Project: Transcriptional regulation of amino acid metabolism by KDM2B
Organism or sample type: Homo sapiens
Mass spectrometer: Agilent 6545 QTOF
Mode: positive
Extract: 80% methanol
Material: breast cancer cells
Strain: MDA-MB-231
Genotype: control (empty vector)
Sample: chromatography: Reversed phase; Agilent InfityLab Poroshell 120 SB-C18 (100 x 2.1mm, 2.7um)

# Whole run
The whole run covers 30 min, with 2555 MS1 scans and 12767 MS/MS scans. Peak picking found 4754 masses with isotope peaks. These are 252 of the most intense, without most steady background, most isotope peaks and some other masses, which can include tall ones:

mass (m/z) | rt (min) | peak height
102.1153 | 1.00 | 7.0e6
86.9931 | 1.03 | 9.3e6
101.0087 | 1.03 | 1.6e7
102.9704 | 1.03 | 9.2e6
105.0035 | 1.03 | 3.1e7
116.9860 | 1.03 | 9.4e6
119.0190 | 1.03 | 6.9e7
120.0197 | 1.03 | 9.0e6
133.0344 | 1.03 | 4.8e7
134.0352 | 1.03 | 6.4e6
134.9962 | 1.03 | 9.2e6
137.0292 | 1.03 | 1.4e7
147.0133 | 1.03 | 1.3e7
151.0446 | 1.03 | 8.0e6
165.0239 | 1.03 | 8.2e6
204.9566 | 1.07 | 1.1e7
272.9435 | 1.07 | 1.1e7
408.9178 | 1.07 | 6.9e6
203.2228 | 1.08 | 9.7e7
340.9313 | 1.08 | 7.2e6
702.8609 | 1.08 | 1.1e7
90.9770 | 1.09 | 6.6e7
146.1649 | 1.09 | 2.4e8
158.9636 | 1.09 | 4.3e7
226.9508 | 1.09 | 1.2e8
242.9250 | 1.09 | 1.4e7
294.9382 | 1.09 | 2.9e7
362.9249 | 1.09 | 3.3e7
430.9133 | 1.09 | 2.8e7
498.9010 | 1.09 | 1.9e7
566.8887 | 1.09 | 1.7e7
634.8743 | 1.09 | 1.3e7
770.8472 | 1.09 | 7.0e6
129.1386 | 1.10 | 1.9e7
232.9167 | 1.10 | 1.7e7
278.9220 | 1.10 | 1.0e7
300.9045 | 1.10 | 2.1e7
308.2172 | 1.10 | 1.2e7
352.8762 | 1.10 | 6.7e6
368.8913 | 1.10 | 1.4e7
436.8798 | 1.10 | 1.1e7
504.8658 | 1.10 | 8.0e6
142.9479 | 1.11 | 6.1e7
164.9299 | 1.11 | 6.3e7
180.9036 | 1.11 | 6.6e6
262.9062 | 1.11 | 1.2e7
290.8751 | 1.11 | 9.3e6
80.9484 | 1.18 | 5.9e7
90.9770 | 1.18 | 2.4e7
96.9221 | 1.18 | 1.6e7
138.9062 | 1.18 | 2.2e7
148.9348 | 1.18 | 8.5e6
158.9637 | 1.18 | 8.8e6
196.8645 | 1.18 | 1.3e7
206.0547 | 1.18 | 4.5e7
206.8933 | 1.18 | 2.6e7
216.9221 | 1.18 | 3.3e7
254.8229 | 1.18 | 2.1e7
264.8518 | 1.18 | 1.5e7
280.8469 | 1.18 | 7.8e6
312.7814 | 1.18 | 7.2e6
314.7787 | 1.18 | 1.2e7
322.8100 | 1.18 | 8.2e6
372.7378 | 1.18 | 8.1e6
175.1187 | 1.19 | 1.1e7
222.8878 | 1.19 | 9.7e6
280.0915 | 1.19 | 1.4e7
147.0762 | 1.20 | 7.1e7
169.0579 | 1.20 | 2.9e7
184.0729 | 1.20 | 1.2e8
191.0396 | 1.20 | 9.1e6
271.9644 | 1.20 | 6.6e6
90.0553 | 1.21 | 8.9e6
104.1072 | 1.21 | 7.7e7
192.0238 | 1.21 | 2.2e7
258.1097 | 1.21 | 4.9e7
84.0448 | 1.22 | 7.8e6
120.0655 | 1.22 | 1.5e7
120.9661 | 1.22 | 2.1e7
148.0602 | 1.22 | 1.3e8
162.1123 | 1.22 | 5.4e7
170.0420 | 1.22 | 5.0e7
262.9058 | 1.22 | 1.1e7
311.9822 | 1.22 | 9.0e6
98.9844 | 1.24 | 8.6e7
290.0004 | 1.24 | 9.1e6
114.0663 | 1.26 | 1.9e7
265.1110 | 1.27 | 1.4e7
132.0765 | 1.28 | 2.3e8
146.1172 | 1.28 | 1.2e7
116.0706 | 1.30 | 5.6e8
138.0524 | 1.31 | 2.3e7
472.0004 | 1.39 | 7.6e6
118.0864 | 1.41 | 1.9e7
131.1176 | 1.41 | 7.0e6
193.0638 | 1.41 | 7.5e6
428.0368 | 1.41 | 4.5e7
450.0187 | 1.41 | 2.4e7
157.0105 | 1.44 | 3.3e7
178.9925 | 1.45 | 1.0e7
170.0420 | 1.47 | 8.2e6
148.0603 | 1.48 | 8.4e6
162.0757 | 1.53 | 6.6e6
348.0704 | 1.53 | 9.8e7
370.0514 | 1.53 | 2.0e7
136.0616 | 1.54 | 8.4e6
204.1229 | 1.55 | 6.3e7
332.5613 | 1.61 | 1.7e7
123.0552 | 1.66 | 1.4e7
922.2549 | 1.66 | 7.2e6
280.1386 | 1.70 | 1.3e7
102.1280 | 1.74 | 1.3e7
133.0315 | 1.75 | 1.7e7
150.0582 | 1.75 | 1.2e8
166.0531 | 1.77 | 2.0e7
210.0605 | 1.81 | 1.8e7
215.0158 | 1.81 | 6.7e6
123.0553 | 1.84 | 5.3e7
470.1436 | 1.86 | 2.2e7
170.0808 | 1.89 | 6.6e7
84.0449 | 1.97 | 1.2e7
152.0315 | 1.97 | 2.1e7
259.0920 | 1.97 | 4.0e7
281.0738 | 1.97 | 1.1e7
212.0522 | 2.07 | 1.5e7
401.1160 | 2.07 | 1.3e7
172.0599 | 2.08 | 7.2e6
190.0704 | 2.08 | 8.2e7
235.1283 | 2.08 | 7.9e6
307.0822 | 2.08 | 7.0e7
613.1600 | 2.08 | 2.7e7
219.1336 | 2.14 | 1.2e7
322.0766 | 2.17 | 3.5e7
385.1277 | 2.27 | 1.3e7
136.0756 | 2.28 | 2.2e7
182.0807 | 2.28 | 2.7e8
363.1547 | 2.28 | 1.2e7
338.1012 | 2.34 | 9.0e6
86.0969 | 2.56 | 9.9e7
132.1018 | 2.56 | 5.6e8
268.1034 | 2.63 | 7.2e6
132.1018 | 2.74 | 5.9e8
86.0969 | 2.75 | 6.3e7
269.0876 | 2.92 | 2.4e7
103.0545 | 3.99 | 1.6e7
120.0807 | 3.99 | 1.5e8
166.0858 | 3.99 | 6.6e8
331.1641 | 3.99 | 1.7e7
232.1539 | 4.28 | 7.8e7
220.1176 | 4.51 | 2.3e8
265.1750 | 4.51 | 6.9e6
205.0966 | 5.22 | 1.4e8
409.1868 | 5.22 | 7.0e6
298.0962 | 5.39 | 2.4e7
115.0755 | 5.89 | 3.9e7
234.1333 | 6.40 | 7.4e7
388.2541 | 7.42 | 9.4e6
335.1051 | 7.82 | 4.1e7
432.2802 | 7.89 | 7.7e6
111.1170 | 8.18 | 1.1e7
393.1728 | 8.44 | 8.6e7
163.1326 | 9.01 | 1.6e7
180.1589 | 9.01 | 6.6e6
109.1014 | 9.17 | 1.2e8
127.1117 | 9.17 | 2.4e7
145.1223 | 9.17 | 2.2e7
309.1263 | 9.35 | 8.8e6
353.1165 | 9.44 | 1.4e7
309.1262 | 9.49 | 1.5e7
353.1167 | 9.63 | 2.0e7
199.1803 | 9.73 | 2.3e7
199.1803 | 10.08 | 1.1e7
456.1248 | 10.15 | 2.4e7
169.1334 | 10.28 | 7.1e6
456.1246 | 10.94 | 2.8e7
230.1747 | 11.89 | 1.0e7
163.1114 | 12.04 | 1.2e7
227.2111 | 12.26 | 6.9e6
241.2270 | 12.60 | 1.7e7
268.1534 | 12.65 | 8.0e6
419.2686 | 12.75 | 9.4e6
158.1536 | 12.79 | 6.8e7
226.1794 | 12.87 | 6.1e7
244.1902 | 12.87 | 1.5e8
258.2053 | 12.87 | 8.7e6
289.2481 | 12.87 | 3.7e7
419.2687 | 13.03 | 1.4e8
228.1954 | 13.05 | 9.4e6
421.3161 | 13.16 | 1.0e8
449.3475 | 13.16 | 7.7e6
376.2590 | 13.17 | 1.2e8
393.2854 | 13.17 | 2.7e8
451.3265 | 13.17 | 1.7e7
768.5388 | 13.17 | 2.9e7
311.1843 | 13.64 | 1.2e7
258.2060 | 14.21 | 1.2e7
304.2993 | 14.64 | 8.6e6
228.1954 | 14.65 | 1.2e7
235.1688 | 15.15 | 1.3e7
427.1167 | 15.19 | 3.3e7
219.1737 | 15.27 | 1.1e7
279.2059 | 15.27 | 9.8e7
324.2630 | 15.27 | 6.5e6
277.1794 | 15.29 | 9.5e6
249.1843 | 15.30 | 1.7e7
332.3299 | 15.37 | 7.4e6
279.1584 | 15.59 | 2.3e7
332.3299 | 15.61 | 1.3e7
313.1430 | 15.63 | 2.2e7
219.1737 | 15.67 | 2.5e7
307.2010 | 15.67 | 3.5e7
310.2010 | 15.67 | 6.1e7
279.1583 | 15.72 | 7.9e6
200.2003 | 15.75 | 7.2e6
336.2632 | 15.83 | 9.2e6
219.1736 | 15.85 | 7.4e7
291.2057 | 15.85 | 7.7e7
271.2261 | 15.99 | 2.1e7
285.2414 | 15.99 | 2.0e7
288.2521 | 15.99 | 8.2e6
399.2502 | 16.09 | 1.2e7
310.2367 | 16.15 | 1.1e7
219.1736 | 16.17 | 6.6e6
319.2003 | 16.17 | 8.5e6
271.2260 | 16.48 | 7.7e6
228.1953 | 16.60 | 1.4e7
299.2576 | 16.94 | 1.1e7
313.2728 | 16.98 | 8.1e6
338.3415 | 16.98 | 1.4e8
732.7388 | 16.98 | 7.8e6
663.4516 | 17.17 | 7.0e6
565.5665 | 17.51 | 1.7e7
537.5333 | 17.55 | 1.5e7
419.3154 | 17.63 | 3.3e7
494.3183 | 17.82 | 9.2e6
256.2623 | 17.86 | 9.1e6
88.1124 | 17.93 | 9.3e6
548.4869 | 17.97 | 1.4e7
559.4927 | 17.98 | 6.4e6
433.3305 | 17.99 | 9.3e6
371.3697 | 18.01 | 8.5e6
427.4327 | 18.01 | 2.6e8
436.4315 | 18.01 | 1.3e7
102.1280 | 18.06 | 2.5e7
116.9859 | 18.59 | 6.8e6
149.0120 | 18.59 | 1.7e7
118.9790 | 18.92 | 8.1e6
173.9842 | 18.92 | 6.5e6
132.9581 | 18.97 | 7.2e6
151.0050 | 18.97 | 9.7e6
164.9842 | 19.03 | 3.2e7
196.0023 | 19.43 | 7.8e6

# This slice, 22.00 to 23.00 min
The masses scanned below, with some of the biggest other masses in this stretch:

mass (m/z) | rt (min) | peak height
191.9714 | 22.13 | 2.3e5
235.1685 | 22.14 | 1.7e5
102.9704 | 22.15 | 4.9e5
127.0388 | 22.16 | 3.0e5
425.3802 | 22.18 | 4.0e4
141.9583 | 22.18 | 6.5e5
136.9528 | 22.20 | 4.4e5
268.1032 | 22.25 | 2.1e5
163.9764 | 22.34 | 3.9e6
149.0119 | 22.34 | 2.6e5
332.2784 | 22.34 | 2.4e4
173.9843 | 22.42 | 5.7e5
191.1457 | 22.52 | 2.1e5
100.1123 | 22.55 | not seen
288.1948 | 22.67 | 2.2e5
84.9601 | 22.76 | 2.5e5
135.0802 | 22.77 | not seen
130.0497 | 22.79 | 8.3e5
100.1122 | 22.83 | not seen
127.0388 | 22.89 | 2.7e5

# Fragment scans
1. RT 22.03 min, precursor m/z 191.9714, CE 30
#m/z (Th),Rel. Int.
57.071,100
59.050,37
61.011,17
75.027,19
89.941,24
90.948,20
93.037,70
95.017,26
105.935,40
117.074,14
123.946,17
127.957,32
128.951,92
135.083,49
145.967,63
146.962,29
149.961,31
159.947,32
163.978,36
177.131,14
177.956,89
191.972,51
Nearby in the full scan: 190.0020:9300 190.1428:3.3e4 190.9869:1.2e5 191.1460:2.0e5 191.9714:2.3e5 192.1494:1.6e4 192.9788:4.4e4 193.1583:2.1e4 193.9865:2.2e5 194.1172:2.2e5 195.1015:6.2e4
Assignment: Reads as inorganic or metal-containing ion.

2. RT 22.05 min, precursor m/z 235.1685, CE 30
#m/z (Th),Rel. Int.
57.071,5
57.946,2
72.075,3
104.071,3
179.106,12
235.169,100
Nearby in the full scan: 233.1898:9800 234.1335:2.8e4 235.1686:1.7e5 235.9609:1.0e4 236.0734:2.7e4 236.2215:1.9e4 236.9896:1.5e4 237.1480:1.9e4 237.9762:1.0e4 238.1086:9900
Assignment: [M+H]+ of C15H22O2; best candidate, uncertain: 3,5-Ditert-butyl-4-hydroxybenzaldehyde, CC(C)(C)c1cc(C=O)cc(C(C)(C)C)c1O. This scan alone may not settle the call.
Peak assignments:
57.071 = C4H9+ (loss of C11H14O2)
179.106 = C11H15O2+ (loss of C4H8)
235.169 = C15H23O2+ precursor
Ranked candidates for C15H22O2 [M+H]+:
3,5-Ditert-butyl-4-hydroxybenzaldehyde, CC(C)(C)c1cc(C=O)cc(C(C)(C)C)c1O 68%
3,5-Di-tert-butylsalicylaldehyde, CC(C)(C)c1cc(C=O)c(O)c(C(C)(C)C)c1 12%
something else 20%

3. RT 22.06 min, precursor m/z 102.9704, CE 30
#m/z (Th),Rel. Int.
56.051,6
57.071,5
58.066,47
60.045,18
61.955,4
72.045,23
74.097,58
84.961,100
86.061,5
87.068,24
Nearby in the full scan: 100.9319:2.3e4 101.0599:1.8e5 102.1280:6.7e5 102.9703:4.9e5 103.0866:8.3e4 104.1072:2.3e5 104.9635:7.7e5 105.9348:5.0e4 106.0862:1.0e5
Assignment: Mass differences fit H2O to 84.961. Formula: undetermined. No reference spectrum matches.

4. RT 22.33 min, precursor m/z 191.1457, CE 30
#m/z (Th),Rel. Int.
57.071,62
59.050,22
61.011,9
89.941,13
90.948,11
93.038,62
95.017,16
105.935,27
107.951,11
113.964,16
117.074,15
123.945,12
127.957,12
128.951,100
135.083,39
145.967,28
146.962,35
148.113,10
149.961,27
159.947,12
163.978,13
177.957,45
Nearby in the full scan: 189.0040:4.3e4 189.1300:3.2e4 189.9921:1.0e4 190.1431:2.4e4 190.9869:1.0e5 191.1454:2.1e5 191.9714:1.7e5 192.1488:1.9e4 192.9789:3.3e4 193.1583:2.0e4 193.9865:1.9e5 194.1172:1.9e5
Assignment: Mass differences fit C4H8 to 135.083. Formula: undetermined. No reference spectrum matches.

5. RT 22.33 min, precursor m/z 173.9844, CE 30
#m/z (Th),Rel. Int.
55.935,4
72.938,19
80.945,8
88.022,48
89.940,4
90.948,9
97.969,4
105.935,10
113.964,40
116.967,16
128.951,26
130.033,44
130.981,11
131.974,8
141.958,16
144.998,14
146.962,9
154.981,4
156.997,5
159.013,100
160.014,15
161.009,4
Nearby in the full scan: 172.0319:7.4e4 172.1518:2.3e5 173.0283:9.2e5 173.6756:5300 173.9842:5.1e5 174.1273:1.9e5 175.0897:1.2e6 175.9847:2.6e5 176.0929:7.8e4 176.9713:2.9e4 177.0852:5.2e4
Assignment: Reads as inorganic or metal-containing ion.

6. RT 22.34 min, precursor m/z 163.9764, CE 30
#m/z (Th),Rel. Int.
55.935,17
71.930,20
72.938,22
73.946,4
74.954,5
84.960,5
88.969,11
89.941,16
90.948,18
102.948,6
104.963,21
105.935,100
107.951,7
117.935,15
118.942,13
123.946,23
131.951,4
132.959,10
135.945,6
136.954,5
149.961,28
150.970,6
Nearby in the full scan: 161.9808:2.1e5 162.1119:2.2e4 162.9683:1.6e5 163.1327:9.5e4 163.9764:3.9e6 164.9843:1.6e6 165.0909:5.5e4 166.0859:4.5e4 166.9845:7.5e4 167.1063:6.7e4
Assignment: Reads as inorganic or metal-containing ion.

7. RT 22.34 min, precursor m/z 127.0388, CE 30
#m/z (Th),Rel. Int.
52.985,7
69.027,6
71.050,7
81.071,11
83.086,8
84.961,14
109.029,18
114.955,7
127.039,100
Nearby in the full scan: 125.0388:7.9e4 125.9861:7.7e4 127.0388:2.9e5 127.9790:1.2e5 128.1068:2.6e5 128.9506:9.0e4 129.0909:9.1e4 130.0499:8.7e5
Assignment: Composition C6H7O3+; not identified further.

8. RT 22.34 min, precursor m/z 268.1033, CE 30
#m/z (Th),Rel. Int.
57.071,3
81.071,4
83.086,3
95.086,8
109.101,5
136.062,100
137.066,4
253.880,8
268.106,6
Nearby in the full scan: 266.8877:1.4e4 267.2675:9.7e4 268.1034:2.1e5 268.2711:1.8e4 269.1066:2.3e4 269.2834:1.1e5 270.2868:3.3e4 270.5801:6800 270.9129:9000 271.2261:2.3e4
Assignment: [M+H]+ of C10H13N5O4; best candidate, uncertain: Adenosine, Nc1ncnc2c1ncn2C1OC(CO)C(O)C1O. Likely class: Purine nucleosides.
Peak assignments:
95.086 = C7H11+ (loss of C3H3N5O4)
136.062 = C5H6N5+ (loss of C5H8O4)
268.106 = C10H14N5O4+ precursor
Ranked candidates for C10H13N5O4 [M+H]+:
Adenosine, Nc1ncnc2c1ncn2C1OC(CO)C(O)C1O 54%
something else 46%

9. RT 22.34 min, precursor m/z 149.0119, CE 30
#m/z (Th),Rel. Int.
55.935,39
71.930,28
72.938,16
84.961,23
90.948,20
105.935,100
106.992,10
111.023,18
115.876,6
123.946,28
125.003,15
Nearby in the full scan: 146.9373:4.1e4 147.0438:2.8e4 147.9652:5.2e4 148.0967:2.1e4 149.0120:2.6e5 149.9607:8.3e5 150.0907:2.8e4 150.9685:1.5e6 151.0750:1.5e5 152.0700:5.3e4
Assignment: Reads as inorganic or metal-containing ion.

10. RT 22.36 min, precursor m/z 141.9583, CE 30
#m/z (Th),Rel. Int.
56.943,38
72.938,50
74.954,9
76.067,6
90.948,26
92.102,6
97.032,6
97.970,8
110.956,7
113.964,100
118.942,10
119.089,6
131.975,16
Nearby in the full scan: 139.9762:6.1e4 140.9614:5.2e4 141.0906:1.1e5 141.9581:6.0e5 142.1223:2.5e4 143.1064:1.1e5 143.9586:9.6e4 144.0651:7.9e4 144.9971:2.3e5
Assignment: Reads as inorganic or metal-containing ion.

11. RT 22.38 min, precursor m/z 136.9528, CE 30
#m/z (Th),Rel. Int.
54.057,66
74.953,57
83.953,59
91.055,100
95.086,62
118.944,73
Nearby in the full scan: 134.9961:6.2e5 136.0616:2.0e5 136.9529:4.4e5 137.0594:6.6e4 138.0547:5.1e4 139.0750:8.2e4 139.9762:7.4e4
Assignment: Reads as iron adduct ion (FeCH5O4+). This scan alone may not settle the call.

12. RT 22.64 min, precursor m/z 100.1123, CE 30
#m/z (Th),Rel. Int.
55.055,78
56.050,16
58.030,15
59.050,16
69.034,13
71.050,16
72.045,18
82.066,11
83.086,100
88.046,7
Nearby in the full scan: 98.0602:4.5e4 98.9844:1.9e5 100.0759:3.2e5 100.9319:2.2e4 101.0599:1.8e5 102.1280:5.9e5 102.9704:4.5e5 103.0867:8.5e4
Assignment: Ion C6H14N+, likely [M+H]+ of C6H13N; structure open.
Peak assignments:
55.055 = C4H7+ (loss of C2H7N)
56.050 = C3H6N+ (loss of C3H8)
83.086 = C6H11+ (loss of NH3)
Ranked candidates for C6H13N [M+H]+:
Cyclohexylamine, NC1CCCCC1 43%
something else 57%

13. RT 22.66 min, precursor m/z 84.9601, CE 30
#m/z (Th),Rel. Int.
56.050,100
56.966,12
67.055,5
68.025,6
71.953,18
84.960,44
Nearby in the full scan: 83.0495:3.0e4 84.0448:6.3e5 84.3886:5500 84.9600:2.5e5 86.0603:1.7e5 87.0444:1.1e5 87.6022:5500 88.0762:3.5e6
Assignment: Mass differences fit CO to 56.966. Formula: undetermined. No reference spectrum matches.

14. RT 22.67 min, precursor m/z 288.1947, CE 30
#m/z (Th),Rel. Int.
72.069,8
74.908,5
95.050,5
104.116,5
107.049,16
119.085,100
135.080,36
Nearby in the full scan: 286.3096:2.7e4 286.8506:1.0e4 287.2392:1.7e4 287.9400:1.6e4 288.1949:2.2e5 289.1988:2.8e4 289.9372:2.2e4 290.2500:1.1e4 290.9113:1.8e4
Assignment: Ion C18H26NO2+, likely [M+NH4]+ of C18H22O2; structure open. Likely class: Benzene and substituted derivatives.
Peak assignments:
95.050 = C6H7O+ (loss of C12H19NO)
107.049 = C7H7O+ (loss of C11H19NO)
119.085 = C9H11+ (loss of C9H15NO2)
135.080 = C9H11O+ (loss of C9H15NO)
Ranked candidates for C18H22O2 [M+NH4]+:
Dicumyl peroxide, CC(C)(OOC(C)(C)c1ccccc1)c1ccccc1 10%
something else 90%

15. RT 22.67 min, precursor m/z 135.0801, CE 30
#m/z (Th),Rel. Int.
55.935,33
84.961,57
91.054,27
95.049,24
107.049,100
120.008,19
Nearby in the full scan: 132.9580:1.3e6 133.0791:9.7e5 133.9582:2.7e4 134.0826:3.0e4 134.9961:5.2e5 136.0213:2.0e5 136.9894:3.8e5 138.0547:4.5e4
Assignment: Composition C9H11O+; not identified further.
Peak assignments:
91.054 = C7H7+ (loss of C2H4O)
95.049 = C6H7O+ (loss of C3H4)
107.049 = C7H7O+ (loss of C2H4)

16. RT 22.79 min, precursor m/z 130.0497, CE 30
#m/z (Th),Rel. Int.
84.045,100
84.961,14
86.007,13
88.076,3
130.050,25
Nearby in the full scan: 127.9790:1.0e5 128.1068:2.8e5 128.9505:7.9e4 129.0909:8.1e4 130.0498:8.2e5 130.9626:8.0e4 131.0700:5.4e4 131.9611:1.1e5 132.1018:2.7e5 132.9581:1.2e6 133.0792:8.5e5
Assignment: Composition C5H8NO3+; not identified further. Likely class: Carboxylic acids and derivatives.
Peak assignments:
84.045 = C4H6NO+ (loss of CH2O2)
130.050 = C5H8NO3+ precursor

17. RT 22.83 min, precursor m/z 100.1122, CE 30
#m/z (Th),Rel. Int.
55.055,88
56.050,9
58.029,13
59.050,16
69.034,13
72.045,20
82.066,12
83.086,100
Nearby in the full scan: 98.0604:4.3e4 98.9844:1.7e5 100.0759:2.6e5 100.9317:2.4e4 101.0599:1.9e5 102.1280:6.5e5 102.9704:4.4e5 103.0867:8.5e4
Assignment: Composition C6H14N+; not identified further.
Peak assignments:
55.055 = C4H7+ (loss of C2H7N)
56.050 = C3H6N+ (loss of C3H8)
83.086 = C6H11+ (loss of NH3)

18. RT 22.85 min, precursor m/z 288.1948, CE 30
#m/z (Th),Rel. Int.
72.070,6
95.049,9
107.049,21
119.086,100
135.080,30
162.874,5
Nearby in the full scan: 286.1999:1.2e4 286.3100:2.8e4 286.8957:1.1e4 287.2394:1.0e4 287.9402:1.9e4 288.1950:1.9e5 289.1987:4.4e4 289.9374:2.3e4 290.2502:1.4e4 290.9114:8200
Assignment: Ion C18H26NO2+, likely [M+NH4]+ of C18H22O2; structure open. Likely class: Benzene and substituted derivatives.
Peak assignments:
95.049 = C6H7O+ (loss of C12H19NO)
107.049 = C7H7O+ (loss of C11H19NO)
119.086 = C9H11+ (loss of C9H15NO2)
135.080 = C9H11O+ (loss of C9H15NO)
Ranked candidates for C18H22O2 [M+NH4]+:
Dicumyl peroxide, CC(C)(OOC(C)(C)c1ccccc1)c1ccccc1 10%
something else 90%

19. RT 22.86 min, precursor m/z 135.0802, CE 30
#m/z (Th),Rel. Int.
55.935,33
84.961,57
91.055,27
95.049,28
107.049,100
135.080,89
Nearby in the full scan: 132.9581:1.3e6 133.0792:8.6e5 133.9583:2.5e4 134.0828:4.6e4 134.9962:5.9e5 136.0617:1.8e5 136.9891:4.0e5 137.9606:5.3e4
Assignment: Composition C9H11O+; not identified further.
Peak assignments:
91.055 = C7H7+ (loss of C2H4O)
95.049 = C6H7O+ (loss of C3H4)
107.049 = C7H7O+ (loss of C2H4)
135.080 = C9H11O+ precursor

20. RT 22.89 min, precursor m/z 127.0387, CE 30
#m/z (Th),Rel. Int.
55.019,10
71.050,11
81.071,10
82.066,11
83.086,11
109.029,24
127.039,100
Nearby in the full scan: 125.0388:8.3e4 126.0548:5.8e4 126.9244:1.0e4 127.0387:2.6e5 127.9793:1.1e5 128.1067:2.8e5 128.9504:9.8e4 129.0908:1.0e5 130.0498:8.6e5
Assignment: Composition C6H7O3+; not identified further.
Peak assignments:
55.019 = C3H3O+ (loss of C3H4O2)
71.050 = C4H7O+ (loss of C2O2)
109.029 = C6H5O2+ (loss of H2O)
127.039 = C6H7O3+ precursor

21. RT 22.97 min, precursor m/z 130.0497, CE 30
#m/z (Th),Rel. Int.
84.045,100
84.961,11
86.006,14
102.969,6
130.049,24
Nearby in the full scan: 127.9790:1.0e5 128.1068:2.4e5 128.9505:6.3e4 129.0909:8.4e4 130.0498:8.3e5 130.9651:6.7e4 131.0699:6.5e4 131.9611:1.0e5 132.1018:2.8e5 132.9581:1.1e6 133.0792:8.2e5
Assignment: Composition C5H8NO3+; not identified further. Likely class: Carboxylic acids and derivatives.
Peak assignments:
84.045 = C4H6NO+ (loss of CH2O2)
130.049 = C5H8NO3+ precursor

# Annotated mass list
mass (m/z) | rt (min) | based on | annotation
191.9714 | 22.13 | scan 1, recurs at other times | probably an inorganic or metal-containing ion (perhaps background, or a peak's tail)
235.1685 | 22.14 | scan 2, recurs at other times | tentatively 3,5-Ditert-butyl-4-hydroxybenzaldehyde, C15H22O2 [M+H]+, usually a lab contaminant (perhaps background, or a peak's tail)
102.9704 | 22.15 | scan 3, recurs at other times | not assigned (perhaps background, or a peak's tail)
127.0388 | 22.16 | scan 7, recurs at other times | probably C6H7O3+ (perhaps background, or a peak's tail)
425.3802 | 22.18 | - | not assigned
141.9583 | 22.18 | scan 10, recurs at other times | probably an inorganic or metal-containing ion (perhaps background, or a peak's tail)
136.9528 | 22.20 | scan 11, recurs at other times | probably an iron adduct ion (perhaps background, or a peak's tail)
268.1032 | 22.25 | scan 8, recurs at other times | tentatively Adenosine, C10H13N5O4 [M+H]+ (perhaps background, or a peak's tail)
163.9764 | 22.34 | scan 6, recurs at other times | probably an inorganic or metal-containing ion (perhaps background, or a peak's tail)
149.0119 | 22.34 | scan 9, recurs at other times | probably an inorganic or metal-containing ion (perhaps background, or a peak's tail)
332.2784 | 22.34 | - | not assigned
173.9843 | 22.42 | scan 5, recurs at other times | probably an inorganic or metal-containing ion (perhaps background, or a peak's tail)
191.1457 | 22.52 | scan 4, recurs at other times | not assigned (perhaps background, or a peak's tail)
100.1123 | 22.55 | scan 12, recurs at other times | probably C6H13N [M+H]+ (not in the survey scan, so doubtful) (perhaps background, or a peak's tail)
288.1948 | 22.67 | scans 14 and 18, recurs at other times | probably C18H22O2 [M+NH4]+ (perhaps background, or a peak's tail)
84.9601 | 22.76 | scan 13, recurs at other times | not assigned (perhaps background, or a peak's tail)
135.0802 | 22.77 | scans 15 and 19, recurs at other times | C9H11O+ (not in the survey scan, so doubtful) (perhaps background, or a peak's tail)
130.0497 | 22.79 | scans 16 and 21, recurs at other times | C5H8NO3+ (perhaps background, or a peak's tail)
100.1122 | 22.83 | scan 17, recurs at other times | C6H14N+ (not in the survey scan, so doubtful) (perhaps background, or a peak's tail)
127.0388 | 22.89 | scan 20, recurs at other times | C6H7O3+ (perhaps background, or a peak's tail)